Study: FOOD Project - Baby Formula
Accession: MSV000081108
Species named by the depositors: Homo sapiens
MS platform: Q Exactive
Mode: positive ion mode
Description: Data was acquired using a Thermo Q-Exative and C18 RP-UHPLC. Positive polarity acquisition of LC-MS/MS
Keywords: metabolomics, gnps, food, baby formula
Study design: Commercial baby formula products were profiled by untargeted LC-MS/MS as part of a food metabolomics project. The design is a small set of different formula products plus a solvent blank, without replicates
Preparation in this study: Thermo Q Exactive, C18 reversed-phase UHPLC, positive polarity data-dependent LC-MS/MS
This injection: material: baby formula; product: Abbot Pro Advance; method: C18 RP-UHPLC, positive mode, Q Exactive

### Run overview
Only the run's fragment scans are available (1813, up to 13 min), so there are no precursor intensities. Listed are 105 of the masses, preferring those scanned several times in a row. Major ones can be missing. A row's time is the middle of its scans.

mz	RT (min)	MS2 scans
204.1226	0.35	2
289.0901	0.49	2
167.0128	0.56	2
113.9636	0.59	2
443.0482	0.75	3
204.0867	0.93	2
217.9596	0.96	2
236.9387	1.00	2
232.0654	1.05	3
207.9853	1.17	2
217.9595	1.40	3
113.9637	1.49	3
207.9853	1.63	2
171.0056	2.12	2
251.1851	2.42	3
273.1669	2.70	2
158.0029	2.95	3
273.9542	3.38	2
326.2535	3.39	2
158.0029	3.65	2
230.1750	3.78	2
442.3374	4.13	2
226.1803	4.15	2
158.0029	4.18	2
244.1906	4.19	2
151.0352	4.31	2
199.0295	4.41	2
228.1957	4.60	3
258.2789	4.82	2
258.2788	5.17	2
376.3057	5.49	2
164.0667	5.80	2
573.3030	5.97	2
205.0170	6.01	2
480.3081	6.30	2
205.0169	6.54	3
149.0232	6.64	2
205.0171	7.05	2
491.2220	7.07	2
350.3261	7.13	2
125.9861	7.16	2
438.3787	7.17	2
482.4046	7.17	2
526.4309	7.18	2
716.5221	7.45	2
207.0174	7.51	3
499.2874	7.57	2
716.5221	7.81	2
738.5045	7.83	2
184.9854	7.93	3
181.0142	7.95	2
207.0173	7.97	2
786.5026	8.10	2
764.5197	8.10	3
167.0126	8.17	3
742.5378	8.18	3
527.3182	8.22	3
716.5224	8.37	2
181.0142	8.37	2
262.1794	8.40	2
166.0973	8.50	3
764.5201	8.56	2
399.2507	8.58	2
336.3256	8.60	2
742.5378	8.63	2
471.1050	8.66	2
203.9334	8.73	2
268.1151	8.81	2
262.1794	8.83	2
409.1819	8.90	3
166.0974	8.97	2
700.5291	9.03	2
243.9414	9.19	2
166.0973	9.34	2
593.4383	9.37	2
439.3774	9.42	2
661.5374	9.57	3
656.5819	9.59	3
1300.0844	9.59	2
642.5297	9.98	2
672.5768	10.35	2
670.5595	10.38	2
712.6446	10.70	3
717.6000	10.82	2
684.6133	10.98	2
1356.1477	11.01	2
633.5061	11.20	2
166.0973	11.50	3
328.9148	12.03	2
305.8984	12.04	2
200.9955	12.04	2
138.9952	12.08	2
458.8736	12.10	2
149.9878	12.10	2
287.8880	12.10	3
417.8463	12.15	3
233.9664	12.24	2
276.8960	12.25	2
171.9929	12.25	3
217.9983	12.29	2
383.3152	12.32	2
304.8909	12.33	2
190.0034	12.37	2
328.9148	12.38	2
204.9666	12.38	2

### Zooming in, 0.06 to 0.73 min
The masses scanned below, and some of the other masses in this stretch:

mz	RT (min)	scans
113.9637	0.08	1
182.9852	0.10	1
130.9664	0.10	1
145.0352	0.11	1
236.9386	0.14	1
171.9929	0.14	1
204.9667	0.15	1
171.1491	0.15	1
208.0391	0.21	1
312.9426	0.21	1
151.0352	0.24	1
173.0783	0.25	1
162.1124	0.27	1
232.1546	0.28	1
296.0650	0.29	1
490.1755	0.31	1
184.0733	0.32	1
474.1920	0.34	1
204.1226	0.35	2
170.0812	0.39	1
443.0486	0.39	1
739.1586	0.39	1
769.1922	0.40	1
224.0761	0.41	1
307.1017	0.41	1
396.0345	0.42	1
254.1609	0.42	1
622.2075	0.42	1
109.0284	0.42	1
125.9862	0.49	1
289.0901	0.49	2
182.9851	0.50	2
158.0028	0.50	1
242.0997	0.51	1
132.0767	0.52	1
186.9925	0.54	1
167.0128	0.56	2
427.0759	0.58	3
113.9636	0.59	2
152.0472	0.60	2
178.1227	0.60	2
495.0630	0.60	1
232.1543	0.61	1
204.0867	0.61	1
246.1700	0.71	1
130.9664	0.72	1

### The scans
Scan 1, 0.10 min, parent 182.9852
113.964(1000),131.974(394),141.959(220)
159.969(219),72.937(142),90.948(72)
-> Reads as inorganic or metal-containing ion. Estimated probability 0.80.

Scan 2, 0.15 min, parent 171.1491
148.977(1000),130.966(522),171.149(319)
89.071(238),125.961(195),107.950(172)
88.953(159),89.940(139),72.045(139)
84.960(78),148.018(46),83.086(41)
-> Ion formula probably C9H19N2O+. Some main peaks are unassigned, so the spectrum may be mixed.

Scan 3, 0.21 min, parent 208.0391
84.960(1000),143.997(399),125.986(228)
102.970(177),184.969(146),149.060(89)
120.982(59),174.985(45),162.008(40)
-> Reads as inorganic or metal-containing ion. Estimated probability 0.80.

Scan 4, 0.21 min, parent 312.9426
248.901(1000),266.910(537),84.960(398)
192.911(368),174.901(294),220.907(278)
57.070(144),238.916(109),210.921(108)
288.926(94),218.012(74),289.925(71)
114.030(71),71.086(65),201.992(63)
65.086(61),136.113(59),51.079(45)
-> Reads as inorganic or metal-containing ion. Estimated probability 0.80.

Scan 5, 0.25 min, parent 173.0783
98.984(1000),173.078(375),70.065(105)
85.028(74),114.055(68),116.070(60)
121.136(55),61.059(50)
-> Fragments with one fitting formula: 116.070 C5H10NO2+, 114.055 C5H8NO2+, 70.065 C4H8N+. Formula: undetermined. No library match.

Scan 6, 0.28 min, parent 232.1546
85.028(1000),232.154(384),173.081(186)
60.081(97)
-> Lipid: CAR 4:0 (C11H21NO4, [M+H]+).
Peak assignments:
  232.154 C11H22NO4+ precursor
  173.081 C8H13O4+ (C3H9N lost)
  85.028 C4H5O2+
  60.081 C3H10N+

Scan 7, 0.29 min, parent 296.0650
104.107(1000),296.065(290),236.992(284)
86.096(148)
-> Likely Glycero-3-phosphocholine, C[N+](C)(C)CCOP(=O)([O-])OCC(O)CO (C8H20NO6P, [M+K]+). Estimated probability 0.87. Likely class: Glycerophospholipids.
Peak assignments:
  296.065 C8H20KNO6P+ precursor
  236.992 C5H11KO6P+ (*CCOP(=O)([O-])OCC(O)CO)
  104.107 C5H14NO+ choline
  86.096 C5H12N+
Chance of each structure for C8H20NO6P [M+K]+:
  Glycero-3-phosphocholine, C[N+](C)(C)CCOP(=O)([O-])OCC(O)CO, p=87%
  none of these, p=13%

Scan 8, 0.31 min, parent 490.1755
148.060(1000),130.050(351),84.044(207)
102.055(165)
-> Likely magnesium adduct ion: MgC17H30N4O11+. Estimated probability 0.56.

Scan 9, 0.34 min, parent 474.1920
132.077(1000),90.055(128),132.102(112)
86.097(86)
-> Fragments with one fitting formula: 132.102 C6H14NO2+, 90.055 C3H8NO2+, 86.097 C5H12N+. Formula: undetermined. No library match.

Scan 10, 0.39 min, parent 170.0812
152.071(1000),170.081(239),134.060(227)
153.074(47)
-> Likely pyridoxine, Cc1ncc(CO)c(CO)c1O (C8H11NO3, [M+H]+). Estimated probability 0.90. Likely class: Pyridines and derivatives.
Peak assignments:
  170.081 C8H12NO3+ precursor
  152.071 C8H10NO2+ (H2O lost)
  134.060 C8H8NO+ (2 H2O lost)
Chance of each structure for C8H11NO3 [M+H]+:
  pyridoxine, Cc1ncc(CO)c(CO)c1O, p=90%
  none of these, p=10%

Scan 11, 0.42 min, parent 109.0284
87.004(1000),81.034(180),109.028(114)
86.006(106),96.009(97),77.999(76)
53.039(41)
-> The ion is C6H5O2+. Some main peaks are unassigned, so the spectrum may be mixed.

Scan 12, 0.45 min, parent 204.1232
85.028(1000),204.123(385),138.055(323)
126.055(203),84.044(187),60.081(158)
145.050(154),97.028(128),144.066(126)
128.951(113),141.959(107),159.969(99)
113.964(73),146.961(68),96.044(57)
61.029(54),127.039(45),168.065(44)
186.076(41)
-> Tentatively Acetylcarnitine, CC(=O)OC(CC(=O)O)C[N+](C)(C)C or a related isomer (C9H18NO4, [M]+). Estimated probability 0.56.
Peak assignments:
  204.123 C9H18NO4+ precursor
  145.050 C6H9O4+ (C3H9N lost)
  144.066 C6H10NO3+ (C3H8O lost)
  138.055 C7H8NO2+
  127.039 C6H7O3+
  126.055 C6H8NO2+
  97.028 C5H5O2+
  96.044 C5H6NO+
  85.028 C4H5O2+
  84.044 C4H6NO+
  61.029 C2H5O2+
  60.081 C3H10N+

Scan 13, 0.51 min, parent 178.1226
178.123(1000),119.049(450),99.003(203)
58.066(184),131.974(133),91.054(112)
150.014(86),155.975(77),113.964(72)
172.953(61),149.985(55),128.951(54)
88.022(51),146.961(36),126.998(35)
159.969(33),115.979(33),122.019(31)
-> The ion is C11H16NO+.

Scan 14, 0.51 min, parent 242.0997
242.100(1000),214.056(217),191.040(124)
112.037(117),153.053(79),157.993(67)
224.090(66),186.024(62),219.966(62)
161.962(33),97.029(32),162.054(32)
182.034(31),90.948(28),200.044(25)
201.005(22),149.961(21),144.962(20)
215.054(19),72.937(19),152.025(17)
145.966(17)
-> The ion is C9H17NNaO5+.

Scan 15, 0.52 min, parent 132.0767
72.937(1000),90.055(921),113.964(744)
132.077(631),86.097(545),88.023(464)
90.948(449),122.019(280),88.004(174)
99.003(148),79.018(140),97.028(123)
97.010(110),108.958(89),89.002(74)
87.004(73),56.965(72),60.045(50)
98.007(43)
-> The ion is C4H10N3O2+. Some main peaks are unassigned, so the spectrum may be mixed.

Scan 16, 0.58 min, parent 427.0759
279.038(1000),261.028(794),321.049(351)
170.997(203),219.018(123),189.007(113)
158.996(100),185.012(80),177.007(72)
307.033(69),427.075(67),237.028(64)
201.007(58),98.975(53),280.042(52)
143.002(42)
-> Candidate ion formulas, none certain: C16H21NaO10P+, score 0.25; C11H25O13P2+, score 0.17. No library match.

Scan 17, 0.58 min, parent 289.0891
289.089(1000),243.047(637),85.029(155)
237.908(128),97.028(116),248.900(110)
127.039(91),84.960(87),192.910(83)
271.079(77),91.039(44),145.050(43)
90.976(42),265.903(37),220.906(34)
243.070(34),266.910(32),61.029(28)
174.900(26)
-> Likely formula C10H18O8 ([M+Na]+, ion C10H18NaO8+). Estimated probability 0.91.
Peak assignments:
  289.089 C10H18NaO8+ precursor
  271.079 C10H16NaO7+ (H2O lost)
  243.047 C8H12NaO7+ (C2H6O lost)
  145.050 C6H9O4+
  127.039 C6H7O3+
  97.028 C5H5O2+
  91.039 C3H7O3+
  85.029 C4H5O2+
  61.029 C2H5O2+
Chance of each structure for C10H18O8 [M+Na]+:
  CCOC1(C(=O)O)CC(O)C(O)C(C(O)CO)O1 (in silico), p=14%
  diethyl 2,3,4,5-tetrahydroxyhexanedioate, CCOC(=O)C(O)C(O)C(O)C(O)C(=O)OCC, p=5%
  none of these, p=81%

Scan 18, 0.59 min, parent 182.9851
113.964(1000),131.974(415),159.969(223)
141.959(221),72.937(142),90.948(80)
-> Reads as inorganic or metal-containing ion. Estimated probability 0.80.

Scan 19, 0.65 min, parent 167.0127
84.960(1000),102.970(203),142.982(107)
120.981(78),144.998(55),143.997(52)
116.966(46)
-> Reads as inorganic or metal-containing ion. Estimated probability 0.80.

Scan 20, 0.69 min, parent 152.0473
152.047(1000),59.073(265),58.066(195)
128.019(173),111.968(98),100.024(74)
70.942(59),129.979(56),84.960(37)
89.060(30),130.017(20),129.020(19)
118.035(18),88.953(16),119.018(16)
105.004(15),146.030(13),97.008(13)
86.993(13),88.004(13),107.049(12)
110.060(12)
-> Fragments with one fitting formula: 89.060 C4H9O2+, 58.066 C3H8N+. Formula: undetermined. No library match.

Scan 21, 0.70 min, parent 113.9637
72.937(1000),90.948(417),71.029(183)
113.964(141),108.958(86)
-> Likely iron adduct ion: FeC2H4NO+. Estimated probability 0.97.

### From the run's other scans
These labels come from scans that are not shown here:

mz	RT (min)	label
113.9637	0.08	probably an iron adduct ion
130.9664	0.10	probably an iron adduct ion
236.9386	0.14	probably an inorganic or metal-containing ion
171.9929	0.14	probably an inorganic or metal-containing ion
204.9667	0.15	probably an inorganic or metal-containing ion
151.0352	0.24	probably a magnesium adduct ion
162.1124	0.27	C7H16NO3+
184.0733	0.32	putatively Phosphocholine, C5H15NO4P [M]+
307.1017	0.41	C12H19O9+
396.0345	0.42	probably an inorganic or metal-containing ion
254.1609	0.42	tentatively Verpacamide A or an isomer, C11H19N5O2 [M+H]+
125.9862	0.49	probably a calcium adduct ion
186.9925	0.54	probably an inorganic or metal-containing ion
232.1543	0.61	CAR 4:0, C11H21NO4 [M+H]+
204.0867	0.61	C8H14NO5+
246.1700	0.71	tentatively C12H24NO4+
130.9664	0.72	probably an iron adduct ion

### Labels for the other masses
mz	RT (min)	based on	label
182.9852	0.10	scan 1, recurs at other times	probably an inorganic or metal-containing ion (perhaps background, or a peak's tail)
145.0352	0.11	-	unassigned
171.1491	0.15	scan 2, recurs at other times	tentatively C9H19N2O+ (the spectrum may be mixed) (perhaps background, or a peak's tail)
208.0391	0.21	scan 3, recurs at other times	probably an inorganic or metal-containing ion (perhaps background, or a peak's tail)
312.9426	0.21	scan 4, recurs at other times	probably an inorganic or metal-containing ion (perhaps background, or a peak's tail)
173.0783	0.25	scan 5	unassigned
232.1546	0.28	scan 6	CAR 4:0, C11H21NO4 [M+H]+
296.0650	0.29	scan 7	likely Glycero-3-phosphocholine, C8H20NO6P [M+K]+
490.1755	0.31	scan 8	probably a magnesium adduct ion
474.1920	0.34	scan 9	unassigned
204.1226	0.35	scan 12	tentatively Acetylcarnitine or an isomer, C9H18NO4 [M]+
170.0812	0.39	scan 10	likely pyridoxine, C8H11NO3 [M+H]+
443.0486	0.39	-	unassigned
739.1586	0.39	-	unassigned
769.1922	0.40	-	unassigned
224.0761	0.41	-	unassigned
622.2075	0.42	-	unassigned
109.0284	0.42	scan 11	probably C6H5O2+ (the spectrum may be mixed)
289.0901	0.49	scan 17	probably C10H18O8 [M+Na]+
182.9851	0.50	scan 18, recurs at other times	probably an inorganic or metal-containing ion (perhaps background, or a peak's tail)
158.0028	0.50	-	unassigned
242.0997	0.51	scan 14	probably C9H17NNaO5+
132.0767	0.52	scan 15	probably C4H10N3O2+ (the spectrum may be mixed)
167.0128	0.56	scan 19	probably an inorganic or metal-containing ion
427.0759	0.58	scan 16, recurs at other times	unassigned (perhaps background, or a peak's tail)
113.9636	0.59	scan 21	probably an iron adduct ion
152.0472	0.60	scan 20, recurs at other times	unassigned (perhaps background, or a peak's tail)
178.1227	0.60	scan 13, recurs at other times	probably C11H16NO+ (perhaps background, or a peak's tail)
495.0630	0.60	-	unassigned